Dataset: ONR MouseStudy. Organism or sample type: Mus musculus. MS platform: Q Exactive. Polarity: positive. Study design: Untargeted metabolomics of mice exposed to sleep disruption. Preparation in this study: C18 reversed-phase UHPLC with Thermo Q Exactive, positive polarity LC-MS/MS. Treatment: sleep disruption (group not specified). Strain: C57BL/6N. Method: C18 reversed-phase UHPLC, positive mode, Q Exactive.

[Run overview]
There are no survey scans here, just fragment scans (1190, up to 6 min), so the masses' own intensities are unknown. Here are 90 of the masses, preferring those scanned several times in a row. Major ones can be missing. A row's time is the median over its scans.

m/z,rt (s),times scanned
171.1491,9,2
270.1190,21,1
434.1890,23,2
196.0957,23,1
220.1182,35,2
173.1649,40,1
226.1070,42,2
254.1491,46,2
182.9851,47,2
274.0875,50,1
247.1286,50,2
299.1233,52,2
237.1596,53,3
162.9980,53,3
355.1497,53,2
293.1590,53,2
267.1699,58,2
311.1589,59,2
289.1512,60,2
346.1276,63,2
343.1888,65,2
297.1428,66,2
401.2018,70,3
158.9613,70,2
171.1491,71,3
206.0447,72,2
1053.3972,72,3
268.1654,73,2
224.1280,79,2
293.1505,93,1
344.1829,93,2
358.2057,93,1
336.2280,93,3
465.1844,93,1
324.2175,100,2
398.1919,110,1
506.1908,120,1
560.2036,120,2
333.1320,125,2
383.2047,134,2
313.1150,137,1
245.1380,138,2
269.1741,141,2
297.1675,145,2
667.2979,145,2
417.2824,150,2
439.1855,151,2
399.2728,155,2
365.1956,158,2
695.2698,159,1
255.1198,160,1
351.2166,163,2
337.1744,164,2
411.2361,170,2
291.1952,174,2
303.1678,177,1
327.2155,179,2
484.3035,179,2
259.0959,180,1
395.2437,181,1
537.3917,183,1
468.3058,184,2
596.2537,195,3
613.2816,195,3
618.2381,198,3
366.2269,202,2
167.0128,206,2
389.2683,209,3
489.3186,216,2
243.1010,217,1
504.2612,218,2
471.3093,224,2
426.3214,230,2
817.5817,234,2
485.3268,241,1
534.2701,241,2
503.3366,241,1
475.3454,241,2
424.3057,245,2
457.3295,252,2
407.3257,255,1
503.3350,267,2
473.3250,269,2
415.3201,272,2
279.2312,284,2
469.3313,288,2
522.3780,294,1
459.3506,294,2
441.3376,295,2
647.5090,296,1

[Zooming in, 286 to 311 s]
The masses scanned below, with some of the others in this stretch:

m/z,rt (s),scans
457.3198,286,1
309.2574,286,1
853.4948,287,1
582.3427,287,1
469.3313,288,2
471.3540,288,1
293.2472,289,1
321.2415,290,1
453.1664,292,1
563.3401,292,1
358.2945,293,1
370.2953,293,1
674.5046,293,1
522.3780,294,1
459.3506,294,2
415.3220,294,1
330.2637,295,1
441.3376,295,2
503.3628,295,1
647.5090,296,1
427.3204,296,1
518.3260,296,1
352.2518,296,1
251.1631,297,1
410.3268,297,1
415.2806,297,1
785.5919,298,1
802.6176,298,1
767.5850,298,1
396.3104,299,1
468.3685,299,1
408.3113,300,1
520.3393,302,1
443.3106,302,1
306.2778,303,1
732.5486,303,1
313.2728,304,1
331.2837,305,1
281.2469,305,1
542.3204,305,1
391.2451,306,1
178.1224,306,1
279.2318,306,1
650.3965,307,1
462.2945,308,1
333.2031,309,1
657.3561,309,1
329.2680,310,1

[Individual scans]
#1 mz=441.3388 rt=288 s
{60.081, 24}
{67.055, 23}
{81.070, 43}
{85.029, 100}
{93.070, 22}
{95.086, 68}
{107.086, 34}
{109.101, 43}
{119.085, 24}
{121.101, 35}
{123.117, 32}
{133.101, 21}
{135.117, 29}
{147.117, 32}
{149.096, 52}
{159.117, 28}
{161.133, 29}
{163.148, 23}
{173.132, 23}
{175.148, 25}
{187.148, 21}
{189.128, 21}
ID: The ion is C29H45O3+. Confidence 1.00.
Annotated peaks: 67.055 C5H7+; 81.070 C6H9+; 85.029 C4H5O2+; 93.070 C7H9+; 95.086 C7H11+; 107.086 C8H11+; 109.101 C8H13+; 119.085 C9H11+; 121.101 C9H13+; 123.117 C9H15+; 133.101 C10H13+; 135.117 C10H15+; 147.117 C11H15+; 149.096 C10H13O+; 159.117 C12H15+; 161.133 C12H17+; 163.148 C12H19+; 173.132 C13H17+; 175.148 C13H19+; 187.148 C14H19+; 189.128 C13H17O+

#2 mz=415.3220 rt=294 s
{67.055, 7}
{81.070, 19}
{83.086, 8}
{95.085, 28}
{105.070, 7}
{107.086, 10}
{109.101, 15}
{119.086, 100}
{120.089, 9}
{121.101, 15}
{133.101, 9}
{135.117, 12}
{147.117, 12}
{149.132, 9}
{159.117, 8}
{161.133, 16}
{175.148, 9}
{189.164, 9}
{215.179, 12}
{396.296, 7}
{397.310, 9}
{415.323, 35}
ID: The ion is C27H43O3+. Confidence 1.00.
Annotated peaks: 67.055 C5H7+; 81.070 C6H9+; 83.086 C6H11+; 95.085 C7H11+; 105.070 C8H9+; 107.086 C8H11+; 109.101 C8H13+; 119.086 C9H11+; 121.101 C9H13+; 133.101 C10H13+; 135.117 C10H15+; 147.117 C11H15+; 149.132 C11H17+; 159.117 C12H15+; 161.133 C12H17+; 175.148 C13H19+; 189.164 C14H21+; 215.179 C16H23+; 397.310 C27H41O2+ (H2O lost); 415.323 C27H43O3+ precursor

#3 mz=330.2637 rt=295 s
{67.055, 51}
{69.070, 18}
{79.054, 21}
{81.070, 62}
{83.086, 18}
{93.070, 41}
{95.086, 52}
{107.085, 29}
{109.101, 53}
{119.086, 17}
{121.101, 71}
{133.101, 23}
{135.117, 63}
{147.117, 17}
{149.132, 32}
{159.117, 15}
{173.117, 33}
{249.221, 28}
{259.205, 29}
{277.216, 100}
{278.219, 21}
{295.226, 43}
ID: The ion is C18H36NO4+. Confidence 1.00.
Annotated peaks: 67.055 C5H7+; 69.070 C5H9+; 79.054 C6H7+; 81.070 C6H9+; 83.086 C6H11+; 93.070 C7H9+; 95.086 C7H11+; 107.085 C8H11+; 109.101 C8H13+; 119.086 C9H11+; 121.101 C9H13+; 133.101 C10H13+; 135.117 C10H15+; 147.117 C11H15+; 149.132 C11H17+; 159.117 C12H15+; 173.117 C9H17O3+; 249.221 C17H29O+; 259.205 C18H27O+; 277.216 C18H29O2+ (2 H2O + NH3 lost); 295.226 C18H31O3+ (H2O + NH3 lost)

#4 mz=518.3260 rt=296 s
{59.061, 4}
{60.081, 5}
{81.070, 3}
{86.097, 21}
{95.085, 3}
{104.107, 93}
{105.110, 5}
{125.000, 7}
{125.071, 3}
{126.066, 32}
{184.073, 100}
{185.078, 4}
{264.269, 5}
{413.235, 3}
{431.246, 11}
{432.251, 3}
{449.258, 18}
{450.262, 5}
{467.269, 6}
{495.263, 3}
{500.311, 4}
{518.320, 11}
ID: Fragments are those of a lysophosphatidylcholine. Mass fits LPC 18:3, C26H48NO7P, as [M+H]+. The chain is known only by its carbons and double bonds.
Annotated peaks: 60.081 C3H10N+; 86.097 C5H12N+; 104.107 C5H14NO+; 125.000 C2H6O4P+; 184.073 C5H15NO4P+; 264.269 C18H34N+; 431.246 C21H38NO6P+•; 500.311 C26H47NO6P+ (H2O lost); 518.320 C26H49NO7P+ precursor

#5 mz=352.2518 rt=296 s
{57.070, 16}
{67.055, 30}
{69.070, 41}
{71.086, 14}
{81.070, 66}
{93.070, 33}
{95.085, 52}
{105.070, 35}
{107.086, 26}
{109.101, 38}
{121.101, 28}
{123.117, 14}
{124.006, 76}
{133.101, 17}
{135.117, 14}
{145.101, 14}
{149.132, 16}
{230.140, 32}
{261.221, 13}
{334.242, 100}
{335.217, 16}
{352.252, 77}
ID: Losses from the precursor: H2O to 334.242. Formula candidates: C17H38NO4S+, score 0.88. If right, neutral C17H37NO4S, [M+H]+. If C17H38NO4S+: peaks explained: 334.242 C17H36NO3S+, 149.132 C11H17+, 145.101 C11H13+, 135.117 C10H15+, 133.101 C10H13+, 124.006 C2H6NO3S+, 123.117 C9H15+, 121.101 C9H13+, 109.101 C8H13+, 107.086 C8H11+, 105.070 C8H9+, 95.085 C7H11+, 93.070 C7H9+, 81.070 C6H9+, 71.086 C5H11+, 69.070 C5H9+, 67.055 C5H7+, 57.070 C4H9+. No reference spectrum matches.

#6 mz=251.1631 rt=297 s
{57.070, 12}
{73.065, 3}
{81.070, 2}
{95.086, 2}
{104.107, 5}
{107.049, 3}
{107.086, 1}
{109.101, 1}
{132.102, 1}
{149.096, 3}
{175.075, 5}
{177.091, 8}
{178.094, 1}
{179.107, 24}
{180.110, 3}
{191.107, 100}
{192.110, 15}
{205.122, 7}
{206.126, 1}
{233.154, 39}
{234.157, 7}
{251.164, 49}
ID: The ion is C15H23O3+. Confidence 1.00.
Annotated peaks: 57.070 C4H9+; 177.091 C11H13O2+ (C4H10O lost); 179.107 C11H15O2+ (C4H8O lost); 191.107 C12H15O2+ (C3H8O lost); 205.122 C13H17O2+ (C2H6O lost); 233.154 C15H21O2+ (H2O lost); 251.164 C15H23O3+ precursor

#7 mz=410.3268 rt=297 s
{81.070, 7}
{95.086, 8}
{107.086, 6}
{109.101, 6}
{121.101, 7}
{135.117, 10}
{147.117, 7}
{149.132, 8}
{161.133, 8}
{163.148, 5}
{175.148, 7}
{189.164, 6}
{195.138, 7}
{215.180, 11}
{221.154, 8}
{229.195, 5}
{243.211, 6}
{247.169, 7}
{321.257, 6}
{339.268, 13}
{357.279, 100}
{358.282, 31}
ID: Putatively Deoxycholic acid (C24H40O4, [M+NH4]+): CC(CCC(=O)O)C1CCC2C3CCC4CC(O)CCC4(C)C3CC(O)C12C Could also be ChenoDeoxyCholic acid (CC(CCC(=O)O)C1CCC2C3C(O)CC4CC(O)CCC4(C)C3CCC12C).
Annotated peaks: 81.070 C6H9+; 95.086 C7H11+; 107.086 C8H11+; 109.101 C8H13+; 121.101 C9H13+; 135.117 C10H15+; 147.117 C11H15+; 149.132 C11H17+; 161.133 C12H17+; 163.148 C12H19+; 175.148 C13H19+; 189.164 C14H21+; 195.138 C12H19O2+; 215.180 C16H23+; 221.154 C14H21O2+; 321.257 C24H33+; 339.268 C24H35O+; 357.279 C24H37O2+ (2 H2O + NH3 lost)

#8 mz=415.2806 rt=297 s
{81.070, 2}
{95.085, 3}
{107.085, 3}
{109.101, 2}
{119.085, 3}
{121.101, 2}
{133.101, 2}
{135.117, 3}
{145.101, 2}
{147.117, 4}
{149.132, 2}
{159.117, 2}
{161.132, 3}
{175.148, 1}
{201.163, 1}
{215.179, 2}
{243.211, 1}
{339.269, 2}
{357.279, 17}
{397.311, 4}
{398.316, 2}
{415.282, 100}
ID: Comes out with scan 7, and together they fit one molecule, C24H40O4, as [M+NH4]+ there and [M+Na]+ here. From this scan alone: [M+Na]+ of C24H40O4; probably ChenoDeoxyCholic acid, CC(CCC(=O)O)C1CCC2C3C(O)CC4CC(O)CCC4(C)C3CCC12C or a near isomer. Confidence 0.85.
Annotated peaks: 81.070 C6H9+; 95.085 C7H11+; 107.085 C8H11+; 109.101 C8H13+; 119.085 C9H11+; 121.101 C9H13+; 133.101 C10H13+; 135.117 C10H15+; 145.101 C11H13+; 147.117 C11H15+; 149.132 C11H17+; 159.117 C12H15+; 161.132 C12H17+; 175.148 C13H19+; 201.163 C15H21+; 215.179 C16H23+; 243.211 C18H27+; 339.269 C24H35O+; 357.279 C24H37O2+; 415.282 C24H40NaO4+ precursor

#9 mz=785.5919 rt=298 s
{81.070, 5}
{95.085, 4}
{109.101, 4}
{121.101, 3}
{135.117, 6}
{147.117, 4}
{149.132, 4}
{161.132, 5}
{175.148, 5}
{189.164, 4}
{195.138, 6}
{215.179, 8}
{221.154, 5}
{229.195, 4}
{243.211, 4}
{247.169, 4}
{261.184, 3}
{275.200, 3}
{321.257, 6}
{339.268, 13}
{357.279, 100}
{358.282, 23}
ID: Appears at about the same time as scan 7, and together they fit one molecule, C24H40O4, as [M+NH4]+ there and [2M+H]+ here. The ion is then C48H81O8+.
Annotated peaks: 81.070 C6H9+; 135.117 C10H15+; 149.132 C11H17+; 161.132 C12H17+; 175.148 C13H19+; 189.164 C14H21+; 195.138 C12H19O2+; 215.179 C16H23+; 221.154 C14H21O2+; 243.211 C18H27+; 247.169 C16H23O2+; 321.257 C24H33+; 339.268 C24H35O+; 357.279 C24H37O2+

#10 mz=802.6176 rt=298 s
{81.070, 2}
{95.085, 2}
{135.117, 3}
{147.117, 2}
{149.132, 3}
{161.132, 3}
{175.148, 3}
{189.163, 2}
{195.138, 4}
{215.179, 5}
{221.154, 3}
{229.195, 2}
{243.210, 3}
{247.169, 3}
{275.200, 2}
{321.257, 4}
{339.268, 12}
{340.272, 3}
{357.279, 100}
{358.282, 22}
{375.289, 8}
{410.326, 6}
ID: Appears at about the same time as scan 7, and the two masses fit one molecule, C24H40O4, as [M+NH4]+ there and [2M+NH4]+ here. That would make the ion C48H84NO8+.
Annotated peaks: 215.179 C16H23+; 339.268 C24H35O+; 357.279 C24H37O2+; 375.289 C24H39O3+; 410.326 C24H44NO4+

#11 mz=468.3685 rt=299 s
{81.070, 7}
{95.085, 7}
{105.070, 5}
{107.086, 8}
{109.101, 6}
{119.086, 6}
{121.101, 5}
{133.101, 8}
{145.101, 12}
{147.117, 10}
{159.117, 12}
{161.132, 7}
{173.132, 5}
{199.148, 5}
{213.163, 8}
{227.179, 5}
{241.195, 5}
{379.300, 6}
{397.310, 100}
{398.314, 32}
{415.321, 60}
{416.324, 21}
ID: Neutral formula C27H46O5 ([M+NH4]+); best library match trihydroxycholestanoic acid, SMILES CC(CCCC(C)C1CCC2C3C(O)CC4CC(O)CCC4(C)C3CC(O)C12C)C(=O)O.
Annotated peaks: 81.070 C6H9+; 95.085 C7H11+; 105.070 C8H9+; 107.086 C8H11+; 109.101 C8H13+; 119.086 C9H11+; 121.101 C9H13+; 133.101 C10H13+; 145.101 C11H13+; 147.117 C11H15+; 159.117 C12H15+; 161.132 C12H17+; 173.132 C13H17+; 199.148 C15H19+; 213.163 C16H21+; 227.179 C17H23+; 241.195 C18H25+; 379.300 C27H39O+; 397.310 C27H41O2+; 415.321 C27H43O3+ (2 H2O + NH3 lost)

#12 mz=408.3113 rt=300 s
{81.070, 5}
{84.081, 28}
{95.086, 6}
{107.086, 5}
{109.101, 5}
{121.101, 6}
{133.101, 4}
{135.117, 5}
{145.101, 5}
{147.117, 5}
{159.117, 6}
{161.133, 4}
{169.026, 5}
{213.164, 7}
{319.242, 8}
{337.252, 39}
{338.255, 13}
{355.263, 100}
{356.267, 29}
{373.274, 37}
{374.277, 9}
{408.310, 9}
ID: The ion is C24H42NO4+. Confidence 1.00. Class: Steroids and steroid derivatives.
Annotated peaks: 81.070 C6H9+; 95.086 C7H11+; 107.086 C8H11+; 109.101 C8H13+; 121.101 C9H13+; 133.101 C10H13+; 135.117 C10H15+; 145.101 C11H13+; 147.117 C11H15+; 159.117 C12H15+; 161.133 C12H17+; 213.164 C16H21+; 319.242 C24H31+; 337.252 C24H33O+; 355.263 C24H35O2+ (2 H2O + NH3 lost); 373.274 C24H37O3+ (H2O + NH3 lost); 408.310 C24H42NO4+ precursor

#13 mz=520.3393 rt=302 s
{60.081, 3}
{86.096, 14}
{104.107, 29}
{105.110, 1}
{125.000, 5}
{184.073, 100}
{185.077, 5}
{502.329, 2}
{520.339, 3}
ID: Level 3: LPC 18:2 | C26H50NO7P | [M+H]+.
Annotated peaks: 86.096 C5H12N+; 104.107 C5H14NO+; 125.000 C2H6O4P+; 184.073 C5H15NO4P+; 520.339 C26H51NO7P+ precursor

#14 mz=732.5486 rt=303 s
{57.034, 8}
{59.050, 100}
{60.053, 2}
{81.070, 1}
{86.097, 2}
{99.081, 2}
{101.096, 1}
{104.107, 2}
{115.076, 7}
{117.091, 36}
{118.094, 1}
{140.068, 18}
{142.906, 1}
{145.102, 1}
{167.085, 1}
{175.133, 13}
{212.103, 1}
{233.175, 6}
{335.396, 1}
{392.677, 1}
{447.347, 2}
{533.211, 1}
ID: Best structure, with high confidence: PPG (12), CC(O)COC(C)COC(C)COC(C)COC(C)COC(C)COC(C)COC(C)COC(C)COC(C)COC(C)COC(C)CO (C36H74O13, [M+NH4]+). Confidence 0.94. Class: Organooxygen compounds.
Ranked candidates for C36H74O13 [M+NH4]+: PPG (12), CC(O)COC(C)COC(C)COC(C)COC(C)COC(C)COC(C)COC(C)COC(C)COC(C)COC(C)COC(C)CO, p=0.94; none of these, p=0.06
Annotated peaks: 57.034 C3H5O+; 59.050 C3H7O+; 115.076 C6H11O2+; 117.091 C6H13O2+; 175.133 C9H19O3+; 233.175 C12H25O4+

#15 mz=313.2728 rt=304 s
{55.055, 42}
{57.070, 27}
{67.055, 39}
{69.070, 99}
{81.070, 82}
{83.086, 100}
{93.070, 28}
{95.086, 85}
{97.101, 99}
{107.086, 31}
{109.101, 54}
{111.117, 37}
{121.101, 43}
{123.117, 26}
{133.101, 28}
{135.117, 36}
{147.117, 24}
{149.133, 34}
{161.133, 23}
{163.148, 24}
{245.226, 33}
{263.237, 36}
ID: The ion is C19H37O3+. Confidence 1.00. Class: Fatty Acyls.
Annotated peaks: 55.055 C4H7+; 57.070 C4H9+; 67.055 C5H7+; 69.070 C5H9+; 81.070 C6H9+; 83.086 C6H11+; 93.070 C7H9+; 95.086 C7H11+; 97.101 C7H13+; 107.086 C8H11+; 109.101 C8H13+; 111.117 C8H15+; 121.101 C9H13+; 123.117 C9H15+; 133.101 C10H13+; 135.117 C10H15+; 147.117 C11H15+; 149.133 C11H17+; 161.133 C12H17+; 163.148 C12H19+; 245.226 C18H29+; 263.237 C18H31O+

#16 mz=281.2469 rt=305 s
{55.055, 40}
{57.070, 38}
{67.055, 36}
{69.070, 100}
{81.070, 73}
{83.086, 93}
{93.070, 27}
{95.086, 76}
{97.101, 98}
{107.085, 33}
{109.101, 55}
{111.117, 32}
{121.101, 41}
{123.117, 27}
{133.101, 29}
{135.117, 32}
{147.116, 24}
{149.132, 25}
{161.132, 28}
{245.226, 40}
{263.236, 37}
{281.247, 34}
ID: The ion is C18H33O2+. Confidence 1.00.
Annotated peaks: 55.055 C4H7+; 57.070 C4H9+; 67.055 C5H7+; 69.070 C5H9+; 81.070 C6H9+; 83.086 C6H11+; 93.070 C7H9+; 95.086 C7H11+; 97.101 C7H13+; 107.085 C8H11+; 109.101 C8H13+; 111.117 C8H15+; 121.101 C9H13+; 123.117 C9H15+; 133.101 C10H13+; 135.117 C10H15+; 147.116 C11H15+; 149.132 C11H17+; 245.226 C18H29+ (2 H2O lost); 263.236 C18H31O+ (H2O lost); 281.247 C18H33O2+ precursor

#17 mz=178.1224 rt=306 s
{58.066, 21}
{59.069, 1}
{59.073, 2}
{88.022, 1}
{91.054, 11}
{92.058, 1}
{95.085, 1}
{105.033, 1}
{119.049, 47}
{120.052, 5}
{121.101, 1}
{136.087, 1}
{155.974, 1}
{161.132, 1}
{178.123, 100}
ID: The ion is C11H16NO+. Confidence 1.00.
Ranked candidates for C11H16NO [M]+: (3-formylphenyl)methyl-trimethylazanium, C[N+](C)(C)Cc1cccc(C=O)c1, p=0.34; (2-formylphenyl)methyl-trimethylazanium, C[N+](C)(C)Cc1ccccc1C=O, p=0.27; trimethyl(phenacyl)azanium, C[N+](C)(C)CC(=O)c1ccccc1, p=0.16; (4-formylphenyl)methyl-trimethylazanium, C[N+](C)(C)Cc1ccc(C=O)cc1, p=0.04; none of these, p=0.19
Annotated peaks: 58.066 C3H8N+; 91.054 C7H7+ (C4H9NO lost); 119.049 C8H7O+ (C3H9N lost); 178.123 C11H16NO+ precursor

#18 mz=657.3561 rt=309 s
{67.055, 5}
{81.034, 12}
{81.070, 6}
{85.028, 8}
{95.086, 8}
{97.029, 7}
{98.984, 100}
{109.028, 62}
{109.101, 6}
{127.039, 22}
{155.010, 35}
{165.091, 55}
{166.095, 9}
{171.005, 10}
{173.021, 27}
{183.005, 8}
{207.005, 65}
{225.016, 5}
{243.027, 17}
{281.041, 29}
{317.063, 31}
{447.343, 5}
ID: Fragments with one fitting formula: 109.101 C8H13+, 95.086 C7H11+, 85.028 C4H5O2+, 81.070 C6H9+. No formula scored well. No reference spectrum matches.

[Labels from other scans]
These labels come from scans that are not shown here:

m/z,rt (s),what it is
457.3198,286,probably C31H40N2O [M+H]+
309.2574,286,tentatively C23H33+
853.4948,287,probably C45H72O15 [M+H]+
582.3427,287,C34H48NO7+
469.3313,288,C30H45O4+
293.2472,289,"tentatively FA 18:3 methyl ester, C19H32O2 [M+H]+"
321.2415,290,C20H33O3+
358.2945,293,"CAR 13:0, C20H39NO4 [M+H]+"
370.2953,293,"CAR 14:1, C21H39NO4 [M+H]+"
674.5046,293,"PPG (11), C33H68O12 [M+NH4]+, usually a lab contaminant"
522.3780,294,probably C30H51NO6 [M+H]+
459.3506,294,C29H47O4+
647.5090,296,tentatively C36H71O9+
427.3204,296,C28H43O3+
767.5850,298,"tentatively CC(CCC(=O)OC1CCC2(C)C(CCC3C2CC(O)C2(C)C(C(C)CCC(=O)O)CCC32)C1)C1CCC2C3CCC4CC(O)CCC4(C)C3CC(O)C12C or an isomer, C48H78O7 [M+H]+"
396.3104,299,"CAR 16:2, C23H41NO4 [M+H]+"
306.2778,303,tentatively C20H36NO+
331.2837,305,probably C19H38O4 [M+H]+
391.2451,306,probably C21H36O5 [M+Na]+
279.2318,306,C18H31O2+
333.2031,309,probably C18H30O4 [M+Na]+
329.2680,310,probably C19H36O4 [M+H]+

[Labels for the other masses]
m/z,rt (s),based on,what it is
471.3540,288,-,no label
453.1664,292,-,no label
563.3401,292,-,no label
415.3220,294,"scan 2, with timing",probably [M+H-2H2O]+ of the molecule that gives 468.3685 (putatively trihydroxycholestanoic acid)
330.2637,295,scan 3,C18H36NO4+
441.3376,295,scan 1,C29H45O3+
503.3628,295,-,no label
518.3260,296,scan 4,"LPC 18:3, C26H48NO7P [M+H]+"
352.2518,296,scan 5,no label
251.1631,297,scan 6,C15H23O3+
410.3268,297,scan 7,"putatively Deoxycholic acid or an isomer, C24H40O4 [M+NH4]+"
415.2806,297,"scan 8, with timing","likely ChenoDeoxyCholic acid or an isomer, C24H40O4 [M+Na]+, though it may just be [M+Na]+ of the molecule that gives 410.3268 (putatively Deoxycholic acid or an isomer)"
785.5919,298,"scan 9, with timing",probably [2M+H]+ of the molecule that gives 410.3268 (putatively Deoxycholic acid or an isomer)
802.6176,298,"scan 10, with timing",probably [2M+NH4]+ of the molecule that gives 410.3268 (putatively Deoxycholic acid or an isomer)
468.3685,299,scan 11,"putatively trihydroxycholestanoic acid, C27H46O5 [M+NH4]+"
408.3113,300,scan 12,C24H42NO4+
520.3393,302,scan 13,"LPC 18:2, C26H50NO7P [M+H]+"
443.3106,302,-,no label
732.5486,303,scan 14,"PPG (12), C36H74O13 [M+NH4]+, usually a lab contaminant"
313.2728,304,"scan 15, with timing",probably [M+H-H2O]+ of the molecule that gives 331.2837 (C19H38O4)
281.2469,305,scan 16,C18H33O2+
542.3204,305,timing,probably [M+Na]+ of the molecule that gives 520.3393 (LPC 18:2)
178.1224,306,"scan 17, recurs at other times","C11H16NO+ (perhaps background, or a peak's tail)"
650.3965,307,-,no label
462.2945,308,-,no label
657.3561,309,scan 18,no label

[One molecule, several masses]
- At 297 s, 3 masses probably come from one molecule, putatively Deoxycholic acid or an isomer (C24H40O4): 410.3268 [M+NH4]+, 785.5919 [2M+H]+ and 802.6176 [2M+NH4]+.
- At 299 s, 2 masses probably come from one molecule, putatively trihydroxycholestanoic acid (C27H46O5): 468.3685 [M+NH4]+ and 415.3220 [M+H-2H2O]+.
- At 302 s, 2 masses probably come from one molecule, LPC 18:2 (C26H50NO7P): 520.3393 [M+H]+ and 542.3204 [M+Na]+.
- At 305 s, 2 masses probably come from one molecule, C19H38O4: 331.2837 [M+H]+ and 313.2728 [M+H-H2O]+.